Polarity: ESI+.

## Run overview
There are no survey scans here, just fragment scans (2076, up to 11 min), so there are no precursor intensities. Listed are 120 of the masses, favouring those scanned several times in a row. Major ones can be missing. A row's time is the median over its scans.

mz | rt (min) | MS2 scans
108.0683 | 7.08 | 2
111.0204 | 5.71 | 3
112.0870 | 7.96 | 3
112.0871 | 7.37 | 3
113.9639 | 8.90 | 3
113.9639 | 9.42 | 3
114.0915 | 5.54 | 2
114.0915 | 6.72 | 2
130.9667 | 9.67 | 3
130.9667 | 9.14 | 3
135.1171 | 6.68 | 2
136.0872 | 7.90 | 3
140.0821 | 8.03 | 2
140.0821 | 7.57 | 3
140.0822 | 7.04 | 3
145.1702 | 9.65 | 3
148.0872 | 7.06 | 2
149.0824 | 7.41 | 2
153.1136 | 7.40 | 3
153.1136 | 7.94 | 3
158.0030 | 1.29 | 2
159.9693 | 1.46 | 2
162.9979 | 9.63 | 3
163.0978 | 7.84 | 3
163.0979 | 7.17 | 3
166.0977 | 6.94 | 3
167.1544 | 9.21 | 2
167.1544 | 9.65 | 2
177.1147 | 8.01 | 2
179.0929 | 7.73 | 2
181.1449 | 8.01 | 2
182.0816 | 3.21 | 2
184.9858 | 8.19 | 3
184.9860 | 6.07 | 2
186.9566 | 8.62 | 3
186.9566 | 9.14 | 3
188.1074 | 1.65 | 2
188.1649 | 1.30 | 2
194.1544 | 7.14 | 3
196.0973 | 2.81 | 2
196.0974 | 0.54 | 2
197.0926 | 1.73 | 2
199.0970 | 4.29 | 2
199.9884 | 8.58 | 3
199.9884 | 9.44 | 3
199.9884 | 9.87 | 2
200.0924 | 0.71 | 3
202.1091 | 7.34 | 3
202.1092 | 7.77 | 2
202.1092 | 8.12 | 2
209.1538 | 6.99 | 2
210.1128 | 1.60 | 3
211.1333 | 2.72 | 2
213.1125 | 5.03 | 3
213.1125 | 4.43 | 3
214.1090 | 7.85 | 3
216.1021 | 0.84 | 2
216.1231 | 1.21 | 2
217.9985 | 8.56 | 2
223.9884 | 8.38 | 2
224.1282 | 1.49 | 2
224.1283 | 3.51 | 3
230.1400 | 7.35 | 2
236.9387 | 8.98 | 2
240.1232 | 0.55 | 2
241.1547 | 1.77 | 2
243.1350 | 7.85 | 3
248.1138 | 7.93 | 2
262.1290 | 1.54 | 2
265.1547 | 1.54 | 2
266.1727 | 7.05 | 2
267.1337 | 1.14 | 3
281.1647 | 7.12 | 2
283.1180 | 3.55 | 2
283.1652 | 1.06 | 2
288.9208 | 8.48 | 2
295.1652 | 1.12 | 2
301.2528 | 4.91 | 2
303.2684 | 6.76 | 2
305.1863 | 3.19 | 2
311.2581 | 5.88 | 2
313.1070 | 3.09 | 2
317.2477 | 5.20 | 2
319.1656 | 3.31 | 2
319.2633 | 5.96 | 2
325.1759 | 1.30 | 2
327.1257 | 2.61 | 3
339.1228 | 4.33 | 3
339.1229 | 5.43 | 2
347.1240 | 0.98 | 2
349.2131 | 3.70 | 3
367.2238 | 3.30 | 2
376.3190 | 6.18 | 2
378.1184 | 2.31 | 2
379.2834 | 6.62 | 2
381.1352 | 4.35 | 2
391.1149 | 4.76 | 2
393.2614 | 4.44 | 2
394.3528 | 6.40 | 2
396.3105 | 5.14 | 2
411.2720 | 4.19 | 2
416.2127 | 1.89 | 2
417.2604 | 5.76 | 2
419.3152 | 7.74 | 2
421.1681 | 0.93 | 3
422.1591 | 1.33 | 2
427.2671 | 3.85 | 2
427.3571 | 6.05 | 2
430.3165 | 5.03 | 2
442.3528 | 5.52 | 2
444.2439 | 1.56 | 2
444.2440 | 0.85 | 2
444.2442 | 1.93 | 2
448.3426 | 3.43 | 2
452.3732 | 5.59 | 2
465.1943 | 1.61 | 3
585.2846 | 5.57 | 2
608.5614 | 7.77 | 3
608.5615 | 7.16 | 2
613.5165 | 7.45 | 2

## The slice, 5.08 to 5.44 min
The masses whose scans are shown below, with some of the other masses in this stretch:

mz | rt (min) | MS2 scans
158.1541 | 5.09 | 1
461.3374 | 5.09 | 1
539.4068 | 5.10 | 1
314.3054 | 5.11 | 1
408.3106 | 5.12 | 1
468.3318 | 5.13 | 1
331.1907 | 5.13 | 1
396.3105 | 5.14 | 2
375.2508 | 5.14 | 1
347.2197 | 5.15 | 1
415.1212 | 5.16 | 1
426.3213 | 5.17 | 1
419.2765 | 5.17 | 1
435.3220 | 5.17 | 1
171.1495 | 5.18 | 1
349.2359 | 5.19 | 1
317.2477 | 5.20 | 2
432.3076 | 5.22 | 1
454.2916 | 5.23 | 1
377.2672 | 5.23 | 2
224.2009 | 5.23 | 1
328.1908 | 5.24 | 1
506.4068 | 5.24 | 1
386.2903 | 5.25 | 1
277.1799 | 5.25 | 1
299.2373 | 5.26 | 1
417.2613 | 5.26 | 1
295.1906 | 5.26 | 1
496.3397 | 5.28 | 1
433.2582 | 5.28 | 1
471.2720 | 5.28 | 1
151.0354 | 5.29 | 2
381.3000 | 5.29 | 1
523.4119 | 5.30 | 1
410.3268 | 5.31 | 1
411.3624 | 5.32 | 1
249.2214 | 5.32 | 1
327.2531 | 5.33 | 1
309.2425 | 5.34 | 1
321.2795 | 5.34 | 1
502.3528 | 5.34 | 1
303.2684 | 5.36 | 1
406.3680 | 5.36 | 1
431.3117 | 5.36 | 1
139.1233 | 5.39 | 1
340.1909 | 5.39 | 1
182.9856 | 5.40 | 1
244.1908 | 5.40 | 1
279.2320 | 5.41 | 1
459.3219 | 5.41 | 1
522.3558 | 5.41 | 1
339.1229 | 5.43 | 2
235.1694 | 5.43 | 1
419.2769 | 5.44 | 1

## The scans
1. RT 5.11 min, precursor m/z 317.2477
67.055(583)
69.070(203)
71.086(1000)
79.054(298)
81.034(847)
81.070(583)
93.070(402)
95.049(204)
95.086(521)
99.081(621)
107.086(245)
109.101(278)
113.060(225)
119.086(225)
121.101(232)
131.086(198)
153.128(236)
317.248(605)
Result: The ion is C21H33O2+.
Peaks: 317.248 C21H33O2+ precursor; 153.128 C10H17O+; 131.086 C10H11+; 121.101 C9H13+; 119.086 C9H11+; 113.060 C6H9O2+; 109.101 C8H13+; 107.086 C8H11+; 99.081 C6H11O+; 95.086 C7H11+; 95.049 C6H7O+; 93.070 C7H9+; 81.070 C6H9+; 81.034 C5H5O+; 79.054 C6H7+; 71.086 C5H11+; 69.070 C5H9+; 67.055 C5H7+

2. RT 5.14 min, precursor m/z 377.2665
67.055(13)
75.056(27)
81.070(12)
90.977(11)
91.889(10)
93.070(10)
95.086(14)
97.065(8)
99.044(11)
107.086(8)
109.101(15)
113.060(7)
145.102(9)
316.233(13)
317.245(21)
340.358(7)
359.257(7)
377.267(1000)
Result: Best ion formula, uncertain: C21H38NaO4+.
Structure candidates for C21H38O4 [M+Na]+, most likely first: Rioprostil, CCCCC(C)(O)CC=CC1C(O)CC(=O)C1CCCCCCCO: 7%; CCCCCC(C)(O)CCC1CCC(=O)C1CCCCCCC(=O)O: 4%; not listed: 89%
Peaks: 377.267 C21H38NaO4+ precursor; 359.257 C21H36NaO3+ loss of H2O; 317.245 C19H34NaO2+ loss of C2H4O2; 145.102 C11H13+; 113.060 C6H9O2+; 109.101 C8H13+; 107.086 C8H11+; 99.044 C5H7O2+; 97.065 C6H9O+; 95.086 C7H11+; 93.070 C7H9+; 81.070 C6H9+; 67.055 C5H7+

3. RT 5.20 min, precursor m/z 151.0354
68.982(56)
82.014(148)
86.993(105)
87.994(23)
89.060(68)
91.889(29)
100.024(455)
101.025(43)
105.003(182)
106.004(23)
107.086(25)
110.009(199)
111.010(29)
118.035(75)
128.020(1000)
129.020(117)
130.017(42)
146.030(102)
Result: Likely magnesium adduct ion: MgC5H7N2O2+.

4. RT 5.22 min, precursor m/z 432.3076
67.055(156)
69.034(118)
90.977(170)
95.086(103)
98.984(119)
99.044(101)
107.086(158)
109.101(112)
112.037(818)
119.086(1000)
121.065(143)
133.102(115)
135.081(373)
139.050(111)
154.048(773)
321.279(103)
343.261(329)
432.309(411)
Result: Best ion formula, uncertain: C24H43NNaO4+. Another ion of the same compound would help confirm this.
Peaks: 432.309 C24H43NNaO4+ precursor; 343.261 C21H36NaO2+ loss of C3H7NO2; 321.279 C21H37O2+; 154.048 C5H9NNaO3+; 135.081 C9H11O+; 133.102 C10H13+; 121.065 C8H9O+; 119.086 C9H11+; 112.037 C3H7NNaO2+; 109.101 C8H13+; 107.086 C8H11+; 99.044 C5H7O2+; 95.086 C7H11+; 69.034 C4H5O+; 67.055 C5H7+

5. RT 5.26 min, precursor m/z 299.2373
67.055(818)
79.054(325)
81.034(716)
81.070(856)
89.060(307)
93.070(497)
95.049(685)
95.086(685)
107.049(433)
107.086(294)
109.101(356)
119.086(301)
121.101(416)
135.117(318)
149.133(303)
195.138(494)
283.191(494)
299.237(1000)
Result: The ion is C21H31O+.
Peaks: 299.237 C21H31O+ precursor; 149.133 C11H17+; 135.117 C10H15+; 121.101 C9H13+; 119.086 C9H11+; 109.101 C8H13+; 107.086 C8H11+; 107.049 C7H7O+; 95.086 C7H11+; 95.049 C6H7O+; 93.070 C7H9+; 81.070 C6H9+; 81.034 C5H5O+; 79.054 C6H7+; 67.055 C5H7+

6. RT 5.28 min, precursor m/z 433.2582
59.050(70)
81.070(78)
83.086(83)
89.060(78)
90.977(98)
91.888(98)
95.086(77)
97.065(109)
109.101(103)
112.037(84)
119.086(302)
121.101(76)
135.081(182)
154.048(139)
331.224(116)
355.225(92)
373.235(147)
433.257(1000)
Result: Best ion formula, uncertain: C25H37O6+.
Peaks: 433.257 C25H37O6+ precursor; 135.081 C9H11O+; 121.101 C9H13+; 119.086 C9H11+; 109.101 C8H13+; 97.065 C6H9O+; 95.086 C7H11+; 83.086 C6H11+; 81.070 C6H9+; 59.050 C3H7O+

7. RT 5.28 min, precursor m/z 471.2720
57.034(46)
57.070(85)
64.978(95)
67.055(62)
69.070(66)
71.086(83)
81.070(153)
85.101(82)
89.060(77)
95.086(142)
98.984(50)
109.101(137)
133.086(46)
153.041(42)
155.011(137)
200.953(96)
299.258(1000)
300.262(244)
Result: Likely the lipid LPG 15:0 (C21H43O9P, [M+H]+).
Peaks: 299.258 C18H35O3+; 155.011 C3H8O5P+; 133.086 C6H13O3+; 109.101 C8H13+; 98.984 H4O4P+; 95.086 C7H11+; 89.060 C4H9O2+; 85.101 C6H13+; 81.070 C6H9+; 71.086 C5H11+; 69.070 C5H9+; 67.055 C5H7+; 57.070 C4H9+; 57.034 C3H5O+

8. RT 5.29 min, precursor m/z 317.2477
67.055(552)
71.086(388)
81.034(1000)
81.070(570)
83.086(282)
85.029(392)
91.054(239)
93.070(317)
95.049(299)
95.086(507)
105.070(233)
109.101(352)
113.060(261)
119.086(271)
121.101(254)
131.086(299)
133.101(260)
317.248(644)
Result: The ion is C21H33O2+.
Peaks: 317.248 C21H33O2+ precursor; 133.101 C10H13+; 131.086 C10H11+; 121.101 C9H13+; 119.086 C9H11+; 113.060 C6H9O2+; 109.101 C8H13+; 105.070 C8H9+; 95.086 C7H11+; 95.049 C6H7O+; 93.070 C7H9+; 91.054 C7H7+; 85.029 C4H5O2+; 83.086 C6H11+; 81.070 C6H9+; 81.034 C5H5O+; 71.086 C5H11+; 67.055 C5H7+

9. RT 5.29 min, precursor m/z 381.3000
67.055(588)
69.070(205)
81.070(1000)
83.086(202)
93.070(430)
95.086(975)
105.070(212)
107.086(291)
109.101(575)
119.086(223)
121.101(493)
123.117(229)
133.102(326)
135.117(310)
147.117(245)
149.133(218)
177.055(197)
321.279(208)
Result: The ion is C23H41O4+. Class: Glycerolipids.
Peaks: 321.279 C21H37O2+ loss of C2H4O2; 149.133 C11H17+; 147.117 C11H15+; 135.117 C10H15+; 133.102 C10H13+; 123.117 C9H15+; 121.101 C9H13+; 119.086 C9H11+; 109.101 C8H13+; 107.086 C8H11+; 105.070 C8H9+; 95.086 C7H11+; 93.070 C7H9+; 83.086 C6H11+; 81.070 C6H9+; 69.070 C5H9+; 67.055 C5H7+

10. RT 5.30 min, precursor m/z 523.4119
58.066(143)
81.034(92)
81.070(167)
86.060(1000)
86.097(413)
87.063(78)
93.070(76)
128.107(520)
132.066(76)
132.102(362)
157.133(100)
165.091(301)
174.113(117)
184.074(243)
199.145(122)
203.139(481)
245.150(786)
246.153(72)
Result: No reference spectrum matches. Tentative formulas, best first: C30H55N2O5+, score 0.24. Small ions: 174.113 C8H16NO3+, 157.133 C8H17N2O+, 132.102 C6H14NO2+, 132.066 C5H10NO3+, 128.107 C7H14NO+, 93.070 C7H9+, 86.097 C5H12N+, 86.060 C4H8NO+, 81.070 C6H9+, 81.034 C5H5O+, 58.066 C3H8N+.

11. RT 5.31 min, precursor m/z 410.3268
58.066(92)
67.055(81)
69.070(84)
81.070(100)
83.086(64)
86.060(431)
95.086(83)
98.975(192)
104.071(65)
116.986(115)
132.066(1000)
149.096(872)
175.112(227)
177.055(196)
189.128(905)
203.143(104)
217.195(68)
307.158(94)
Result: Ion C24H44NO4+, likely [M+H]+ of C24H43NO4; structure open. Class: Carboxylic acids and derivatives.
Peaks: 217.195 C16H25+; 203.143 C14H19O+; 189.128 C13H17O+; 177.055 C10H9O3+; 175.112 C12H15O+; 149.096 C10H13O+; 132.066 C5H10NO3+; 104.071 C4H10NO2+; 95.086 C7H11+; 86.060 C4H8NO+; 83.086 C6H11+; 81.070 C6H9+; 69.070 C5H9+; 67.055 C5H7+; 58.066 C3H8N+

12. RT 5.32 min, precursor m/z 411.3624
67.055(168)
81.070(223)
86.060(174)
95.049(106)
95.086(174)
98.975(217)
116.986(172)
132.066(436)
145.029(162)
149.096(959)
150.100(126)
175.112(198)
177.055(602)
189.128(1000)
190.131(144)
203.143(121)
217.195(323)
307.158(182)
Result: Tentatively CC(C)=CCCC(C)CCCC(C)=CCCC1(C)CCc2cc(C)c(C)c(C)c2O1 or a related isomer (C29H46O, [M+H]+). Class: Prenol lipids. This scan alone may not settle the call.
Structure candidates, most likely first: CC(C)=CCCC(C)CCCC(C)=CCCC1(C)CCc2cc(C)c(C)c(C)c2O1 as [M+H]+: 8%; CC(C)=CCCC(C)CCCC(C)CCCC1(C)CCc2c(C)c(O)c(C)c(C)c2O1 as [M+H-H2O]+: 5%; not listed: 87%
Peaks: 217.195 C16H25+; 203.143 C14H19O+; 189.128 C13H17O+; 175.112 C12H15O+; 149.096 C10H13O+; 95.086 C7H11+; 95.049 C6H7O+; 81.070 C6H9+; 67.055 C5H7+

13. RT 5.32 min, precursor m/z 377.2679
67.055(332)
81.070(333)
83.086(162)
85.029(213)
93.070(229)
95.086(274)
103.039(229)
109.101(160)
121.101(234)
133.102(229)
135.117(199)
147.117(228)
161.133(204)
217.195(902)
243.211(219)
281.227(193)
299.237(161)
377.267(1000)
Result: Best ion formula, uncertain: C21H38NaO4+.
Peaks: 377.267 C21H38NaO4+ precursor; 299.237 C21H31O+; 281.227 C21H29+; 243.211 C18H27+; 217.195 C16H25+; 161.133 C12H17+; 147.117 C11H15+; 135.117 C10H15+; 133.102 C10H13+; 121.101 C9H13+; 109.101 C8H13+; 103.039 C4H7O3+; 95.086 C7H11+; 93.070 C7H9+; 85.029 C4H5O2+; 83.086 C6H11+; 81.070 C6H9+; 67.055 C5H7+

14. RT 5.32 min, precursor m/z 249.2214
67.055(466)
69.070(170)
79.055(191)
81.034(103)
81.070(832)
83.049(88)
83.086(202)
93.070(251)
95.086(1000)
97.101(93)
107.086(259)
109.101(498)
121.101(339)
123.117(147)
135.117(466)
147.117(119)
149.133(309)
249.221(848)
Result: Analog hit: FA 18:2 | [M+H-H2O]+ | delta -14.0157 | -CH2. Ion formula C17H29O+. Treat the relationship as a lead only.
Peaks: 249.221 C17H29O+ precursor; 149.133 C11H17+; 147.117 C11H15+; 135.117 C10H15+; 123.117 C9H15+; 121.101 C9H13+; 109.101 C8H13+; 107.086 C8H11+; 97.101 C7H13+; 95.086 C7H11+; 93.070 C7H9+; 83.086 C6H11+; 83.049 C5H7O+; 81.070 C6H9+; 81.034 C5H5O+; 79.055 C6H7+; 69.070 C5H9+; 67.055 C5H7+

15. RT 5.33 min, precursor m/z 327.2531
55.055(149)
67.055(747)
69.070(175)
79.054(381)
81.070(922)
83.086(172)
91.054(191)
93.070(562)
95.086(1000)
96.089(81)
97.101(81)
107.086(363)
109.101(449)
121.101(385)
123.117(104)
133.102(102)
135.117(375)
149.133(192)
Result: Ion C19H35O4+, likely [M+H]+ of C19H34O4; structure open. Class: Fatty Acyls.
Peaks: 149.133 C11H17+; 135.117 C10H15+; 133.102 C10H13+; 123.117 C9H15+; 121.101 C9H13+; 109.101 C8H13+; 107.086 C8H11+; 97.101 C7H13+; 95.086 C7H11+; 93.070 C7H9+; 91.054 C7H7+; 83.086 C6H11+; 81.070 C6H9+; 79.054 C6H7+; 69.070 C5H9+; 67.055 C5H7+; 55.055 C4H7+

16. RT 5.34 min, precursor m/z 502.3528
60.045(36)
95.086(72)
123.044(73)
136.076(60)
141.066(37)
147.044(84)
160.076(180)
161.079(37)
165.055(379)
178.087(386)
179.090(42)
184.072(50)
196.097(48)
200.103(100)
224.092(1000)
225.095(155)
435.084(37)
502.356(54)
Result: Best ion formula, uncertain: C30H48NO5+. Another ion of the same compound would help confirm this.
Peaks: 502.356 C30H48NO5+ precursor; 224.092 C11H14NO4+; 196.097 C10H14NO3+; 178.087 C10H12NO2+; 165.055 C9H9O3+; 160.076 C10H10NO+; 147.044 C9H7O2+; 136.076 C8H10NO+; 123.044 C7H7O2+; 95.086 C7H11+

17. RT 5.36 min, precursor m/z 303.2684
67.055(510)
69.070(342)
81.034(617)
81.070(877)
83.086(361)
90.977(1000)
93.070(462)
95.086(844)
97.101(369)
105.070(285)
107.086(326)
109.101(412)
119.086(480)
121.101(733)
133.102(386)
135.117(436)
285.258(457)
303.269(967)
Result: The ion is C21H35O+.
Peaks: 303.269 C21H35O+ precursor; 285.258 C21H33+ loss of H2O; 135.117 C10H15+; 133.102 C10H13+; 121.101 C9H13+; 119.086 C9H11+; 109.101 C8H13+; 107.086 C8H11+; 105.070 C8H9+; 97.101 C7H13+; 95.086 C7H11+; 93.070 C7H9+; 83.086 C6H11+; 81.070 C6H9+; 81.034 C5H5O+; 69.070 C5H9+; 67.055 C5H7+

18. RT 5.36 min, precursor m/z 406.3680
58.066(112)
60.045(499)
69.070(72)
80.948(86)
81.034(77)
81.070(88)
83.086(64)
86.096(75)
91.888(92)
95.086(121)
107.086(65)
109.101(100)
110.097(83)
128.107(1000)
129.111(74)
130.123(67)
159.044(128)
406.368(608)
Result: Best ion formula, uncertain: C26H48NO2+.
Peaks: 406.368 C26H48NO2+ precursor; 130.123 C7H16NO+; 128.107 C7H14NO+; 110.097 C7H12N+; 109.101 C8H13+; 107.086 C8H11+; 95.086 C7H11+; 86.096 C5H12N+; 83.086 C6H11+; 81.070 C6H9+; 81.034 C5H5O+; 69.070 C5H9+; 60.045 C2H6NO+; 58.066 C3H8N+

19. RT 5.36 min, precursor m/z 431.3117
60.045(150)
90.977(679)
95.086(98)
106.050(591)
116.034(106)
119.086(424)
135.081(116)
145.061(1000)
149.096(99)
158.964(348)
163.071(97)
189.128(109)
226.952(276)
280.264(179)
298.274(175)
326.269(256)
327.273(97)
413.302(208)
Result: Ion C22H43N2O6+, likely [M+H]+ of C22H42N2O6; structure open. Class: Carboxylic acids and derivatives.
Peaks: 413.302 C22H41N2O5+ loss of H2O; 326.269 C19H36NO3+; 298.274 C18H36NO2+; 280.264 C18H34NO+; 189.128 C13H17O+; 163.071 C5H11N2O4+; 149.096 C10H13O+; 145.061 C5H9N2O3+; 135.081 C9H11O+; 119.086 C9H11+; 116.034 C4H6NO3+; 106.050 C3H8NO3+; 95.086 C7H11+; 60.045 C2H6NO+

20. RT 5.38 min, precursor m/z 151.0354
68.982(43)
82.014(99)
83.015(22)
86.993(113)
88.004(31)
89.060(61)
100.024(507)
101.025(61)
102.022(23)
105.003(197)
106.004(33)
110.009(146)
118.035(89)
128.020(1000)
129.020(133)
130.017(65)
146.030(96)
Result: Likely magnesium adduct ion: MgC5H7N2O2+.

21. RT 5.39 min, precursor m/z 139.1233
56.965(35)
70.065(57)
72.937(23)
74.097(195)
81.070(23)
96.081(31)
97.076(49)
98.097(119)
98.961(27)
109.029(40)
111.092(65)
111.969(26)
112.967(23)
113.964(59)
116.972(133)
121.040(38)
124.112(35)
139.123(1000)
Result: Best ion formula, uncertain: C8H15N2+. This spectrum alone may not be enough to confirm it.
Peaks: 139.123 C8H15N2+ precursor; 111.092 C6H11N2+ loss of C2H4; 98.097 C6H12N+ loss of C2H3N; 97.076 C5H9N2+ loss of C3H6; 96.081 C6H10N+ loss of C2H5N; 81.070 C6H9+ loss of C2H6N2; 74.097 C4H12N+ loss of C4H3N; 70.065 C4H8N+ loss of C4H7N

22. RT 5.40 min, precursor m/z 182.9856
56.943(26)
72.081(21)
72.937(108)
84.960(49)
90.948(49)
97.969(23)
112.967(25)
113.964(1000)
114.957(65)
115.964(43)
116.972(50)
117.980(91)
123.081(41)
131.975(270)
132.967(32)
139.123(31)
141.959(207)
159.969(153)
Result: Likely inorganic or metal-containing ion.

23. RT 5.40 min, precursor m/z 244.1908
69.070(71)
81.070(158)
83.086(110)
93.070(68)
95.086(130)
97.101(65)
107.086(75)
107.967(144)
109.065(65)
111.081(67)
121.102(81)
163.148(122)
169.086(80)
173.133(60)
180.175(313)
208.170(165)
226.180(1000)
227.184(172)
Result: Ion C13H26NO3+, likely [M+H]+ of C13H25NO3; structure open.
Structure candidates for C13H25NO3 [M+H]+, most likely first: 13-amino-13-oxotridecanoic acid, NC(=O)CCCCCCCCCCCC(=O)O (in silico): 21%; not listed: 79%
Peaks: 226.180 C13H24NO2+ loss of H2O; 208.170 C13H22NO+ loss of 2 H2O; 180.175 C12H22N+ loss of CH2O2 + H2O; 173.133 C13H17+; 163.148 C12H19+; 121.102 C9H13+; 111.081 C7H11O+; 109.065 C7H9O+; 107.086 C8H11+; 97.101 C7H13+; 95.086 C7H11+; 93.070 C7H9+; 83.086 C6H11+; 81.070 C6H9+; 69.070 C5H9+

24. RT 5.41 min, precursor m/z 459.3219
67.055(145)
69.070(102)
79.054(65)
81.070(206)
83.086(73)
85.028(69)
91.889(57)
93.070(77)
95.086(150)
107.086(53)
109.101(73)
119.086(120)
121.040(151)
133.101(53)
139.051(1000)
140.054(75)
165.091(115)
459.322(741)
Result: Best ion formula, uncertain: C27H43N2O4+.
Peaks: 459.322 C27H43N2O4+ precursor; 165.091 C10H13O2+; 139.051 C6H7N2O2+; 133.101 C10H13+; 121.040 C6H5N2O+; 119.086 C9H11+; 109.101 C8H13+; 107.086 C8H11+; 95.086 C7H11+; 93.070 C7H9+; 85.028 C4H5O2+; 83.086 C6H11+; 81.070 C6H9+; 79.054 C6H7+; 69.070 C5H9+; 67.055 C5H7+

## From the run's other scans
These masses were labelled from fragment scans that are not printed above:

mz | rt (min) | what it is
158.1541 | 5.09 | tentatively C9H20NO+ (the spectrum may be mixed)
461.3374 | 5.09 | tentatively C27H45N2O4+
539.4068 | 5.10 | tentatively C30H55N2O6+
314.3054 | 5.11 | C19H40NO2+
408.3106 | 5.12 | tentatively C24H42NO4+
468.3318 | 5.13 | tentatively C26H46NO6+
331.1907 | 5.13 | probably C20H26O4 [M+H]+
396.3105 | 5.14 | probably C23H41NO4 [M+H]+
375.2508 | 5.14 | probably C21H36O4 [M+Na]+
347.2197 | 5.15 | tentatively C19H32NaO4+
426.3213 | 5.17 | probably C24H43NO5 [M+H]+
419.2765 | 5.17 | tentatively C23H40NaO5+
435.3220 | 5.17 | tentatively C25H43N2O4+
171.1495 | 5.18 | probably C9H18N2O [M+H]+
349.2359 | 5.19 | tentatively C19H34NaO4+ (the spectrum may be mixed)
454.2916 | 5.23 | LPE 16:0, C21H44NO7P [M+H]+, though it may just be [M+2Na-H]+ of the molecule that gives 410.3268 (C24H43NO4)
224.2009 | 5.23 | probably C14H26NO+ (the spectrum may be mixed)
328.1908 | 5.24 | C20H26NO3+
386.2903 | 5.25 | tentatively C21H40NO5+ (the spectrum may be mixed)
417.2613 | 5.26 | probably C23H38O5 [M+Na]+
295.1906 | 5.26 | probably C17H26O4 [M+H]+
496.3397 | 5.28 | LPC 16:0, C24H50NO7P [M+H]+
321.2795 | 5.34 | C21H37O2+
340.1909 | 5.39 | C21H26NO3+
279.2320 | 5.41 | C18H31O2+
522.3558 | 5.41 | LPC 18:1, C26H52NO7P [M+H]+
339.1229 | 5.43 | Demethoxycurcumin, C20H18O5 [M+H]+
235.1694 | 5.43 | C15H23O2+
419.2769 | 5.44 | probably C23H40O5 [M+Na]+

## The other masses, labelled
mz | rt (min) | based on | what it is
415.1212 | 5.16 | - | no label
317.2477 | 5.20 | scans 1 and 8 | C21H33O2+
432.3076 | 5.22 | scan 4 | tentatively C24H43NNaO4+
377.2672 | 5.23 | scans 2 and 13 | tentatively C21H38NaO4+
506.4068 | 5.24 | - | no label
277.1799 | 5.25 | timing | probably [M+H-H2O]+ of the molecule that gives 295.1906 (C17H26O4)
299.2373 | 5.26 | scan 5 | C21H31O+
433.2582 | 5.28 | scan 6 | tentatively C25H37O6+
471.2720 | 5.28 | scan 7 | likely LPG 15:0, C21H43O9P [M+H]+
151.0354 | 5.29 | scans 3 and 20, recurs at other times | probably a magnesium adduct ion (perhaps background, or a peak's tail)
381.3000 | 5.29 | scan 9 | C23H41O4+
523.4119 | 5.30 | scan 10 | no label
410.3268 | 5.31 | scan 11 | probably C24H43NO4 [M+H]+
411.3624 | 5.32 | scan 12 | tentatively CC(C)=CCCC(C)CCCC(C)=CCCC1(C)CCc2cc(C)c(C)c(C)c2O1 or an isomer, C29H46O [M+H]+
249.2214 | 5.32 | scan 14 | C17H29O+
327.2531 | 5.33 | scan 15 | probably C19H34O4 [M+H]+
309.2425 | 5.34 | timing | probably [M+H-H2O]+ of the molecule that gives 327.2531 (C19H34O4)
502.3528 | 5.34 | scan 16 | tentatively C30H48NO5+
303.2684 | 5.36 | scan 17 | C21H35O+
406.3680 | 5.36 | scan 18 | tentatively C26H48NO2+
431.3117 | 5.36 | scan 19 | probably C22H42N2O6 [M+H]+
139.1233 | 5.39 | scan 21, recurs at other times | tentatively C8H15N2+ (perhaps background, or a peak's tail)
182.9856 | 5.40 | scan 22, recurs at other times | probably an inorganic or metal-containing ion (perhaps background, or a peak's tail)
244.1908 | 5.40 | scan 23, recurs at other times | probably C13H25NO3 [M+H]+ (perhaps background, or a peak's tail)
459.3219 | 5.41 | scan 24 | tentatively C27H43N2O4+

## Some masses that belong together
- At 5.26 min, 2 masses probably come from one molecule, C17H26O4: 295.1906 [M+H]+ and 277.1799 [M+H-H2O]+.
- At 5.33 min, 2 masses probably come from one molecule, C19H34O4: 327.2531 [M+H]+ and 309.2425 [M+H-H2O]+.